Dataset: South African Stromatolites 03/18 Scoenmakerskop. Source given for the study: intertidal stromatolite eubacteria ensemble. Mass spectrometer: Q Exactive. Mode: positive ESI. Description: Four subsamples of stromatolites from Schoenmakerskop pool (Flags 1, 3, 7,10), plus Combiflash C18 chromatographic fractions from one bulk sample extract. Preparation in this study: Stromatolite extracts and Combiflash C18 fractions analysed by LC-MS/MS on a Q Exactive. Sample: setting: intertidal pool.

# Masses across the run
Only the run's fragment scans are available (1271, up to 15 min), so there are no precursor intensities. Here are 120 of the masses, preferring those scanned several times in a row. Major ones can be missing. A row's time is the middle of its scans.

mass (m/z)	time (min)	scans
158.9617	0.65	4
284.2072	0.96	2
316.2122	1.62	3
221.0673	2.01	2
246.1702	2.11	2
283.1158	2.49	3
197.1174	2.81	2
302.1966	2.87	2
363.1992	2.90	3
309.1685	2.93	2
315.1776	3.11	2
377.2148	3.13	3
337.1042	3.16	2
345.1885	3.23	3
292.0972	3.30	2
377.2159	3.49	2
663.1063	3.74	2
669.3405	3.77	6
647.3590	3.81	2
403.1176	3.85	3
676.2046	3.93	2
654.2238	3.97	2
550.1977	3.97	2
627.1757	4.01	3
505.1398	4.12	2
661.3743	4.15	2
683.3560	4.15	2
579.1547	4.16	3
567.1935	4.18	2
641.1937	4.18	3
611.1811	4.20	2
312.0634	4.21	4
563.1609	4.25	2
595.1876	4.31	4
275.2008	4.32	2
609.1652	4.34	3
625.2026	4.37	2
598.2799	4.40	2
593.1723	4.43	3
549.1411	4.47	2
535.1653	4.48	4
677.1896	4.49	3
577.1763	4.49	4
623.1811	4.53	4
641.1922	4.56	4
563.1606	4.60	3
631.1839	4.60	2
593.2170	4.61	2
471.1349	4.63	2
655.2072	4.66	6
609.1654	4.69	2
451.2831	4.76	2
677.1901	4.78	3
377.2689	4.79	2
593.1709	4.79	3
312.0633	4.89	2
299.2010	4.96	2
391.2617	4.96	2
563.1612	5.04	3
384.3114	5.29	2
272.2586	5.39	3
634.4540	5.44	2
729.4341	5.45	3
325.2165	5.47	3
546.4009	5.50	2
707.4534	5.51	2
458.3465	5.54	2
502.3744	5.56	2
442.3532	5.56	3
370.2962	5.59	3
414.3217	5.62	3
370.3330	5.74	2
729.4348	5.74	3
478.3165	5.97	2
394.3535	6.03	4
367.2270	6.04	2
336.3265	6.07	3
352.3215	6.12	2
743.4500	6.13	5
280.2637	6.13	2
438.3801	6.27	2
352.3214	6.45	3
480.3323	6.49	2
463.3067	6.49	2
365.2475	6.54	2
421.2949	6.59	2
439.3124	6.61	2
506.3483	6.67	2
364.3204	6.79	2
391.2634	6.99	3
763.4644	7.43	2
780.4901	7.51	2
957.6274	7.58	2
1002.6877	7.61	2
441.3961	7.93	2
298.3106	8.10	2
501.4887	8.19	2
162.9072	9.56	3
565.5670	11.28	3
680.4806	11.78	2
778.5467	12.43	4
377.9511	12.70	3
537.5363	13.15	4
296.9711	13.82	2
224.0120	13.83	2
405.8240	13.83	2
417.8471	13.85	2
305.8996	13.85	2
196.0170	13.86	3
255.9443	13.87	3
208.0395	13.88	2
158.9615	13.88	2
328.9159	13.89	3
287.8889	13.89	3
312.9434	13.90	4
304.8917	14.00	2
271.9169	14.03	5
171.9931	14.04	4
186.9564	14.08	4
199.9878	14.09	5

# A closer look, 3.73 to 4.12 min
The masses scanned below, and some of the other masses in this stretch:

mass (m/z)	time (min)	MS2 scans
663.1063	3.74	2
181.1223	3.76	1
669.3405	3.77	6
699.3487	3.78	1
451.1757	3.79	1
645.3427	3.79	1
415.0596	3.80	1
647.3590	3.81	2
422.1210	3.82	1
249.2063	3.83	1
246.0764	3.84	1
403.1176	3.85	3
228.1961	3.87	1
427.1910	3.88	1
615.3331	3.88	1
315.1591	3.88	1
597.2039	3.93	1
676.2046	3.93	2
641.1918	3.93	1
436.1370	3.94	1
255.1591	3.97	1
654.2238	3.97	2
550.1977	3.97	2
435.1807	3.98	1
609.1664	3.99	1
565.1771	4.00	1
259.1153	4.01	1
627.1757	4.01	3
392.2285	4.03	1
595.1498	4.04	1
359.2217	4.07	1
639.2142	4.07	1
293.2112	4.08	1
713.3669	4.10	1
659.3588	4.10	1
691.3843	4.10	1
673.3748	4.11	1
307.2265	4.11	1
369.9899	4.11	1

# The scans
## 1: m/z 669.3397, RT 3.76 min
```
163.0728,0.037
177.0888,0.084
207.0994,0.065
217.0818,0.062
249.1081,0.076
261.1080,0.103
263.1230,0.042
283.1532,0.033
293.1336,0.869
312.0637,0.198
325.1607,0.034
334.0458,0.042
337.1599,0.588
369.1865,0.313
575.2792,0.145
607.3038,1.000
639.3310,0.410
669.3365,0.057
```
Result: Tentative composition C24H46N12NaO9+.
Assigned peaks:
  607.3038: C22H40N12NaO7+ (loss of C2H6O2)
  639.3310: C23H44N12NaO8+ (loss of CH2O)
  669.3365: precursor
Ranked candidates for C24H46N12O9 [M+Na]+:
  18% COCN(COC)c1nc(NCOCNc2nc(N(COC)COC)nc(N(COC)COC)n2)nc(N(COC)COC)n1
  82% none of these

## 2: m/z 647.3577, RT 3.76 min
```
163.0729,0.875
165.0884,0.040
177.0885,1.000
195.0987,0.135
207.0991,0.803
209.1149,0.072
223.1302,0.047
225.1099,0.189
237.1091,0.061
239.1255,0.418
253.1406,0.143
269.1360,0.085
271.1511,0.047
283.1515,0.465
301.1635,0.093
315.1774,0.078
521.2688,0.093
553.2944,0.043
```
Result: Tentative composition C24H47N12O9+.
Assigned peaks:
  163.0729: C6H7N6+
  177.0885: C7H9N6+
  207.0991: C8H11N6O+
  209.1149: C8H13N6O+
  223.1302: C9H15N6O+
  225.1099: C8H13N6O2+
  239.1255: C9H15N6O2+
  269.1360: C10H17N6O3+
  283.1515: C11H19N6O3+
  301.1635: C12H17N10+
  521.2688: C19H37N8O9+
  553.2944: C21H37N12O6+
Ranked candidates for C24H46N12O9 [M+H]+:
  33% COCN(COC)c1nc(NCOCNc2nc(N(COC)COC)nc(N(COC)COC)n2)nc(N(COC)COC)n1
  67% none of these

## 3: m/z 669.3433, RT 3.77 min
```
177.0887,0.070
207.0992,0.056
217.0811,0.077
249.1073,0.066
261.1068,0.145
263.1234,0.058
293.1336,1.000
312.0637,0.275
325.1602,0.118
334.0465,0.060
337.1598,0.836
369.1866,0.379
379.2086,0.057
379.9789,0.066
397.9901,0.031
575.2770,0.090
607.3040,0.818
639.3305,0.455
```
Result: Tentative composition C24H46N12NaO9+.
Assigned peaks:
  217.0811: C7H10N6NaO+
  249.1073: C8H14N6NaO2+
  607.3040: C22H40N12NaO7+ (loss of C2H6O2)
  639.3305: C23H44N12NaO8+ (loss of CH2O)
Ranked candidates for C24H46N12O9 [M+Na]+:
  18% COCN(COC)c1nc(NCOCNc2nc(N(COC)COC)nc(N(COC)COC)n2)nc(N(COC)COC)n1
  82% none of these

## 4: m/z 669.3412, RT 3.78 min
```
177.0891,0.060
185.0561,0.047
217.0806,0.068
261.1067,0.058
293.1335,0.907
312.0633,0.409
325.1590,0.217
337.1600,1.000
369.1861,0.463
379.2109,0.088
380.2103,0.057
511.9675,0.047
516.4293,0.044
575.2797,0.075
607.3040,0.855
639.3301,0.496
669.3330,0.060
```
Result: Tentative composition C24H46N12NaO9+.
Assigned peaks:
  185.0561: C7H9N2O4+
  607.3040: C22H40N12NaO7+ (loss of C2H6O2)
  639.3301: C23H44N12NaO8+ (loss of CH2O)
Ranked candidates for C24H46N12O9 [M+Na]+:
  18% COCN(COC)c1nc(NCOCNc2nc(N(COC)COC)nc(N(COC)COC)n2)nc(N(COC)COC)n1
  82% none of these

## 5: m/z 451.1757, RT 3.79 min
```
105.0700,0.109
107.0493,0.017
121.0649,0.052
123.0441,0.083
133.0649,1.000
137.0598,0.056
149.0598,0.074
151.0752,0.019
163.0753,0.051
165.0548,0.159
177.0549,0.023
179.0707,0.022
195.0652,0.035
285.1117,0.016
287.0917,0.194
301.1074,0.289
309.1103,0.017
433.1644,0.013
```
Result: Tentative composition C26H27O7+.
Assigned peaks:
  105.0700: C8H9+
  121.0649: C8H9O+
  123.0441: C7H7O2+
  133.0649: C9H9O+
  137.0598: C8H9O2+
  149.0598: C9H9O2+
  163.0753: C10H11O2+
  165.0548: C9H9O3+
  287.0917: C16H15O5+
  301.1074: C17H17O5+

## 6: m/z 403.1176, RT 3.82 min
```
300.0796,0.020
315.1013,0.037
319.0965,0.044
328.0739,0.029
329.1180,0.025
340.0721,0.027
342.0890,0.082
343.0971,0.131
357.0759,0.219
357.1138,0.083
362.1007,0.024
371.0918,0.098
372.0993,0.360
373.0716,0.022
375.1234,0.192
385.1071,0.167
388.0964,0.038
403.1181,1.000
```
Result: Ion formula C24H19O6+; adduct and structure open.
Assigned peaks:
  315.1013: C21H15O3+ (loss of C3H4O3)
  319.0965: C20H15O4+ (loss of C4H4O2)
  329.1180: C22H17O3+ (loss of C2H2O3)
  342.0890: C22H14O4+•
  343.0971: C22H15O4+ (loss of C2H4O2)
  357.0759: C22H13O5+ (loss of C2H6O)
  357.1138: C23H17O4+ (loss of CH2O2)
  371.0918: C23H15O5+ (loss of CH4O)
  372.0993: C23H16O5+•
  373.0716: C22H13O6+ (loss of C2H6)
  375.1234: C23H19O5+ (loss of CO)
  385.1071: C24H17O5+ (loss of H2O)
  403.1181: precursor

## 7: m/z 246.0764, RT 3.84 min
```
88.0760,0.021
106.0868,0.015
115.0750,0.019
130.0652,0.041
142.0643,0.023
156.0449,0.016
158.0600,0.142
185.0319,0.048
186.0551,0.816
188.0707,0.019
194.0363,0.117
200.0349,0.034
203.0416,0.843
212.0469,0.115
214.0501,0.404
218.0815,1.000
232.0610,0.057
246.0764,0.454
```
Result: Tentative composition C13H12NO4+.
Assigned peaks:
  130.0652: C9H8N+
  158.0600: C10H8NO+ (loss of C3H4O3)
  186.0551: C11H8NO2+ (loss of C2H4O2)
  212.0469: C13H8O3+•
  214.0501: C12H8NO3+ (loss of CH4O)
  218.0815: C12H12NO3+ (loss of CO)
  232.0610: C12H10NO4+ (loss of CH2)
  246.0764: precursor

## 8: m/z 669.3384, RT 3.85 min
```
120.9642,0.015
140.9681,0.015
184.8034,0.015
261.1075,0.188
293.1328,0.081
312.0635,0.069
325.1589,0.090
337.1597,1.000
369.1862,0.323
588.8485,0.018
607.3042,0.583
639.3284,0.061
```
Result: Formula candidates: C36H49N2O10+ 0.22.

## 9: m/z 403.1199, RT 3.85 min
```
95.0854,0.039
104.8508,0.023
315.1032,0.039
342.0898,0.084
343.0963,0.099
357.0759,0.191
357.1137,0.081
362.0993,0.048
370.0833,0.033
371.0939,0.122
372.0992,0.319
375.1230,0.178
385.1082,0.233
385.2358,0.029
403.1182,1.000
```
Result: Ion C24H19O6+, likely [M+H]+ of C24H18O6; structure open.
Assigned peaks:
  315.1032: C21H15O3+ (loss of C3H4O3)
  342.0898: C22H14O4+•
  343.0963: C22H15O4+ (loss of C2H4O2)
  357.0759: C22H13O5+ (loss of C2H6O)
  357.1137: C23H17O4+ (loss of CH2O2)
  370.0833: C23H14O5+•
  372.0992: C23H16O5+•
  375.1230: C23H19O5+ (loss of CO)
  385.1082: C24H17O5+ (loss of H2O)
  403.1182: precursor
Ranked candidates for C24H18O6 [M+H]+:
  7% COc1c(C)cc2c(c1-c1c(OC)c(C)cc3c1C(=O)C=CC3=O)C(=O)C=CC2=O
  3% COc1cc(C)cc2c1C(=O)C=C(c1c(C)cc3c(c1OC)C(=O)C=CC3=O)C2=O
  90% none of these

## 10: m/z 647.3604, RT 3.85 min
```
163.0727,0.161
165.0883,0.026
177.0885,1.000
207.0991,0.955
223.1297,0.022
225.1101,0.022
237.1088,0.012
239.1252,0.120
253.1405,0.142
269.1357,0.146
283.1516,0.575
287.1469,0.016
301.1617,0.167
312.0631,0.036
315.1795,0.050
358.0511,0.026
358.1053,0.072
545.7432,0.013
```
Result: Tentative composition C24H47N12O9+.
Assigned peaks:
  163.0727: C6H7N6+
  177.0885: C7H9N6+
  207.0991: C8H11N6O+
  239.1252: C9H15N6O2+
  283.1516: C11H19N6O3+
Ranked candidates for C24H46N12O9 [M+H]+:
  33% COCN(COC)c1nc(NCOCNc2nc(N(COC)COC)nc(N(COC)COC)n2)nc(N(COC)COC)n1
  67% none of these

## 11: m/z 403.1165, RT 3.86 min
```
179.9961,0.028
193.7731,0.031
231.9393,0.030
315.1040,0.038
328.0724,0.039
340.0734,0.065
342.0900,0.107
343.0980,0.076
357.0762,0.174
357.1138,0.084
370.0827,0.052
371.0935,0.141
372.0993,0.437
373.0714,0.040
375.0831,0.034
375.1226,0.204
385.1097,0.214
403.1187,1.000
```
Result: Ion C24H19O6+, likely [M+H]+ of C24H18O6; structure open.
Assigned peaks:
  340.0734: C22H12O4+•
  342.0900: C22H14O4+•
  343.0980: C22H15O4+ (loss of C2H4O2)
  357.0762: C22H13O5+ (loss of C2H6O)
  357.1138: C23H17O4+ (loss of CH2O2)
  370.0827: C23H14O5+•
  372.0993: C23H16O5+•
  373.0714: C22H13O6+ (loss of C2H6)
  375.1226: C23H19O5+ (loss of CO)
  403.1187: precursor
Ranked candidates for C24H18O6 [M+H]+:
  7% COc1c(C)cc2c(c1-c1c(OC)c(C)cc3c1C(=O)C=CC3=O)C(=O)C=CC2=O
  3% COc1cc(C)cc2c1C(=O)C=C(c1c(C)cc3c(c1OC)C(=O)C=CC3=O)C2=O
  90% none of these

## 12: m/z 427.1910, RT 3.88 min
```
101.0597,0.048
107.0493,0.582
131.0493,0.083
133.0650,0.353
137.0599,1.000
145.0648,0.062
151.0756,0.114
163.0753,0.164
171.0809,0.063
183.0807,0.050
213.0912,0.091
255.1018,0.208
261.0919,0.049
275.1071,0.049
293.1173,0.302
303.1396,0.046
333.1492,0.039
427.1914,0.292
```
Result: Formula candidates: C28H27O4+ 0.73. If C28H27O4+: assigned ions: 293.1173 C19H17O3+, 275.1071 C19H15O2+, 261.0919 C18H13O2+, 255.1018 C16H15O3+, 213.0912 C14H13O2+, 183.0807 C13H11O+, 171.0809 C12H11O+, 163.0753 C10H11O2+, 151.0756 C9H11O2+, 145.0648 C10H9O+, 137.0599 C8H9O2+, 133.0650 C9H9O+, 131.0493 C9H7O+, 107.0493 C7H7O+, 101.0597 C5H9O2+.

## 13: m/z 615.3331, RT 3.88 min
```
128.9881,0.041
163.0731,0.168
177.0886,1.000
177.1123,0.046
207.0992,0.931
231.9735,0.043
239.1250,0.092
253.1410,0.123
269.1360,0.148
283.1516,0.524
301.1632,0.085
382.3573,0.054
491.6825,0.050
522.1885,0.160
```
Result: Formula candidates: C33H52NaO7S+ 0.23.

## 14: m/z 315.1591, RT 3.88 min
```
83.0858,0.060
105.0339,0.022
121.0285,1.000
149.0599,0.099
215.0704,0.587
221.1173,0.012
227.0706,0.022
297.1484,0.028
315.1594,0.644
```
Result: Ion formula C19H23O4+; adduct and structure open. Likely class: Benzene and substituted derivatives.
Assigned peaks:
  83.0858: C6H11+
  121.0285: C7H5O2+
  149.0599: C9H9O2+
  215.0704: C13H11O3+
  315.1594: precursor

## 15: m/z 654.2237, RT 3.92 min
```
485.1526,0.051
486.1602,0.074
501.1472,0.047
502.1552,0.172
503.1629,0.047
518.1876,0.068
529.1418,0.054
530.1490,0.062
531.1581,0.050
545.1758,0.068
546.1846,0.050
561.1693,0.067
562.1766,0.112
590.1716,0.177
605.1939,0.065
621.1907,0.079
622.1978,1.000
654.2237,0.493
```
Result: Losses from the precursor: CH4O to 622.1978. Formula candidates: C26H40NO18+ 0.80. If C26H40NO18+: fragment formulas: 622.1978 C25H36NO17+, 590.1716 C24H32NO16+, 562.1766 C23H32NO15+, 546.1846 C23H32NO14+, 529.1418 C19H29O17+, 518.1876 C22H32NO13+, 503.1629 C18H31O16+, 502.1552 C21H28NO13+, 501.1472 C18H29O16+, 486.1602 C21H28NO12+.

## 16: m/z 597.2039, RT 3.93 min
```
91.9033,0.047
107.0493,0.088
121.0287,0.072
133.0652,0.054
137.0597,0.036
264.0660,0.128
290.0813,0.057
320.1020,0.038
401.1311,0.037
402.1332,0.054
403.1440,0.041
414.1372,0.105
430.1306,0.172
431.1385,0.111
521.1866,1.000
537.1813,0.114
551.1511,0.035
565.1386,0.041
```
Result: Losses from the precursor: C2H4O2 to 537.1813. Fragments with one fitting formula: 107.0493 C7H7O+. Formula candidates: C25H33N4O13+ 0.10.

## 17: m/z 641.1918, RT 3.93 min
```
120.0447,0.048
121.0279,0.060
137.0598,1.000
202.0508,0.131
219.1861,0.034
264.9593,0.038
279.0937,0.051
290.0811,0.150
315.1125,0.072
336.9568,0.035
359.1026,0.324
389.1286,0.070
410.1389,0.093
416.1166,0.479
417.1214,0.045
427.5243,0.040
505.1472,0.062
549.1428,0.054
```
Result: Formula candidates: C30H33N4O10S+ 0.09.

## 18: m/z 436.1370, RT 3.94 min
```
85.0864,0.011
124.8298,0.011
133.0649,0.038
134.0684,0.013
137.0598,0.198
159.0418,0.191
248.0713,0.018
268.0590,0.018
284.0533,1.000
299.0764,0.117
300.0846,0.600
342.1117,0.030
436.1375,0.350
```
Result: Formula candidates: C22H23NNaO7+ 0.77. If right, neutral C22H23NO7, [M+Na]+. If C22H23NNaO7+: assigned product ions: 300.0846 C14H15NNaO5+, 284.0533 C13H11NNaO5+, 159.0418 C8H8NaO2+, 137.0598 C8H9O2+.

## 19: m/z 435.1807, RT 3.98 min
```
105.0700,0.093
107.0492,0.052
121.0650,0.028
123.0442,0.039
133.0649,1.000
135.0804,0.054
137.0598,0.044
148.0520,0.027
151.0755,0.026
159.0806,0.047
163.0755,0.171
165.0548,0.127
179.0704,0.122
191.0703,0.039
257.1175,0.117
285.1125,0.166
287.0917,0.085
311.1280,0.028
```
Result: Ion formula C26H27O6+; adduct and structure open.
Assigned peaks:
  105.0700: C8H9+
  107.0492: C7H7O+
  133.0649: C9H9O+
  135.0804: C9H11O+
  137.0598: C8H9O2+
  159.0806: C11H11O+
  163.0755: C10H11O2+
  165.0548: C9H9O3+
  179.0704: C10H11O3+
  257.1175: C16H17O3+
  285.1125: C17H17O4+
  287.0917: C16H15O5+

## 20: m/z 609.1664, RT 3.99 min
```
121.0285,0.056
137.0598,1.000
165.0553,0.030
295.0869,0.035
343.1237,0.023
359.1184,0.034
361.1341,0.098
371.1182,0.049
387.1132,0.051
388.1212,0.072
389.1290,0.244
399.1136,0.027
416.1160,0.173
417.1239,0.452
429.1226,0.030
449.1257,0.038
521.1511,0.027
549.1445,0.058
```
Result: Formula candidates: C37H25N2O7+ 0.21.

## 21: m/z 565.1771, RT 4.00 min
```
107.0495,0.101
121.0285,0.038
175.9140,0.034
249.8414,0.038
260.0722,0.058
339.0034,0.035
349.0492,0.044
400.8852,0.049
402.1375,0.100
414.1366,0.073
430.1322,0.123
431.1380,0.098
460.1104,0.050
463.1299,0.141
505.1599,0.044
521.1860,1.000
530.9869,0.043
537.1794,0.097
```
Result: Losses from the precursor: CO2 to 521.1860. Fragments with one fitting formula: 107.0495 C7H7O+.

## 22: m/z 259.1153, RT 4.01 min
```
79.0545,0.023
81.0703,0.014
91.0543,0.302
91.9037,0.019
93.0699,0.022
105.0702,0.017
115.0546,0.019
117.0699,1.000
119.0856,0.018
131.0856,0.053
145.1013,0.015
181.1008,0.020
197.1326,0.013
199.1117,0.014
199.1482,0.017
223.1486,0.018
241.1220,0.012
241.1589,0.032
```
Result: Ion C16H19OS+, likely [M+H]+ of C16H18OS; structure open.
Assigned peaks:
  91.0543: C7H7+
  117.0699: C9H9+
  131.0856: C10H11+

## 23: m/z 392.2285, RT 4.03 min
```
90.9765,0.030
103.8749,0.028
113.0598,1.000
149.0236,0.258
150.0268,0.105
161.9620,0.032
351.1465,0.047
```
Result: Tentatively C=C(C)C(=O)OCCOCCOCCOCCOCCOC(=O)C(=C)C (C18H30O8, [M+NH4]+).
Assigned peaks:
  113.0598: C6H9O2+
  149.0236: C8H5O3+
Ranked candidates for C18H30O8 [M+NH4]+:
  69% C=C(C)C(=O)OCCOCCOCCOCCOCCOC(=O)C(=C)C
  31% none of these

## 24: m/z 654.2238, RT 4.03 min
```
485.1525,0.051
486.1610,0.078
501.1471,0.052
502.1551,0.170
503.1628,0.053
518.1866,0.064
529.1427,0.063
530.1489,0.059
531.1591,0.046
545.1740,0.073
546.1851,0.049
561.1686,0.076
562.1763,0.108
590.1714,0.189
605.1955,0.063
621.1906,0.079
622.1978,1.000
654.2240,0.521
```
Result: Losses from the precursor: CH4O to 622.1978. Formula candidates: C26H40NO18+ 0.83. If C26H40NO18+: fragment formulas: 622.1978 C25H36NO17+, 590.1714 C24H32NO16+, 562.1763 C23H32NO15+, 561.1686 C20H33O18+, 529.1427 C19H29O17+, 518.1866 C22H32NO13+, 503.1628 C18H31O16+, 502.1551 C21H28NO13+, 501.1471 C18H29O16+, 486.1610 C21H28NO12+.

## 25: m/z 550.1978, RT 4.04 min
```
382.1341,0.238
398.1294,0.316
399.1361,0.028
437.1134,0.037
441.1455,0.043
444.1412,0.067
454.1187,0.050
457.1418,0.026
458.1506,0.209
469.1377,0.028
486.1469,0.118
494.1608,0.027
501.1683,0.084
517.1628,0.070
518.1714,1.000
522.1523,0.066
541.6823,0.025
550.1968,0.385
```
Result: Ion C32H28N3O6+, likely [M+H]+ of C32H27N3O6; structure open.
Assigned peaks:
  382.1341: C27H16N3+
  398.1294: C27H16N3O+
  441.1455: C26H21N2O5+
  454.1187: C29H16N3O3+
  458.1506: C29H20N3O3+ (loss of C3H8O3)
  518.1714: C31H24N3O5+ (loss of CH4O)
  550.1968: precursor

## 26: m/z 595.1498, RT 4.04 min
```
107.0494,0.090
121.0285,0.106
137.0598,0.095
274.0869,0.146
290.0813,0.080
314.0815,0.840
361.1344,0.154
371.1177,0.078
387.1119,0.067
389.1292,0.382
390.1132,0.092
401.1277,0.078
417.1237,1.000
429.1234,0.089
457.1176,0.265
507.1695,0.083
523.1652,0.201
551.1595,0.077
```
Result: Fragments with one fitting formula: 107.0494 C7H7O+. Formula candidates: C36H23N2O7+ 0.15.

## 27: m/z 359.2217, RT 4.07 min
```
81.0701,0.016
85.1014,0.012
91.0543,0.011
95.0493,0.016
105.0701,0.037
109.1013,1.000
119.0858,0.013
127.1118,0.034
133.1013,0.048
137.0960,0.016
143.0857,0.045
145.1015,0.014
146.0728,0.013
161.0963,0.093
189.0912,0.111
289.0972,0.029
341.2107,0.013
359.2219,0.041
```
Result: Ion formula C22H31O4+; adduct and structure open.
Assigned peaks:
  109.1013: C8H13+
  133.1013: C10H13+
  143.0857: C11H11+
  161.0963: C11H13O+
  189.0912: C12H13O2+
  359.2219: precursor

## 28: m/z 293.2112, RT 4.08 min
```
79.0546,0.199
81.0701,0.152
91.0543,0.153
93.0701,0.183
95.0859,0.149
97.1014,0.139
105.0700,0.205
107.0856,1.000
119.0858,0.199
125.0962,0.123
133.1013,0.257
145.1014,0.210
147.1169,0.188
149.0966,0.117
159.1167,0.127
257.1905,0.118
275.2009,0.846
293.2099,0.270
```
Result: Ion formula C18H29O3+; adduct and structure open. Likely class: Fatty Acyls.
Assigned peaks:
  79.0546: C6H7+
  81.0701: C6H9+
  91.0543: C7H7+
  93.0701: C7H9+
  95.0859: C7H11+
  97.1014: C7H13+
  105.0700: C8H9+
  107.0856: C8H11+
  119.0858: C9H11+
  125.0962: C8H13O+
  133.1013: C10H13+
  145.1014: C11H13+
  147.1169: C11H15+
  149.0966: C10H13O+
  159.1167: C12H15+
  257.1905: C18H25O+ (loss of 2 H2O)
  275.2009: C18H27O2+ (loss of H2O)
  293.2099: precursor

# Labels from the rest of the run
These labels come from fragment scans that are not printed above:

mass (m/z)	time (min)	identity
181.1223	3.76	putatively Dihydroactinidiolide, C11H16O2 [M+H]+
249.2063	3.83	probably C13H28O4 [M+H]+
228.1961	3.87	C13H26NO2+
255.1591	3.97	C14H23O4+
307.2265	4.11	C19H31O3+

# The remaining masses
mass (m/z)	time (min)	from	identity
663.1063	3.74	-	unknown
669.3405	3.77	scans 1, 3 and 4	tentatively C24H46N12NaO9+
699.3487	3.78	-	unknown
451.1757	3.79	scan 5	tentatively C26H27O7+
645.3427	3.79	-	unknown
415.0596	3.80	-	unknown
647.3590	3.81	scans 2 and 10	tentatively C24H47N12O9+
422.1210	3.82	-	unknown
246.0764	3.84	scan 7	tentatively C13H12NO4+
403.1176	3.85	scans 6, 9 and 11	probably C24H18O6 [M+H]+
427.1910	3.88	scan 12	unknown
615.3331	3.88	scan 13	unknown
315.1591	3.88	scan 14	C19H23O4+
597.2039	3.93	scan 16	unknown
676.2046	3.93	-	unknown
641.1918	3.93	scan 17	unknown
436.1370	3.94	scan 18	unknown
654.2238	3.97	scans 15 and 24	unknown
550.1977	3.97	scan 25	probably C32H27N3O6 [M+H]+
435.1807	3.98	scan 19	C26H27O6+
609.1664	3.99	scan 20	unknown
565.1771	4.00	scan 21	unknown
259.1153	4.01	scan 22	probably C16H18OS [M+H]+
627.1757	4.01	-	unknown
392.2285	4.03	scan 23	tentatively C=C(C)C(=O)OCCOCCOCCOCCOCCOC(=O)C(=C)C, C18H30O8 [M+NH4]+, usually a lab contaminant
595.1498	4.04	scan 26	unknown
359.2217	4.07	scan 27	C22H31O4+
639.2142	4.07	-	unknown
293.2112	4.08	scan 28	C18H29O3+
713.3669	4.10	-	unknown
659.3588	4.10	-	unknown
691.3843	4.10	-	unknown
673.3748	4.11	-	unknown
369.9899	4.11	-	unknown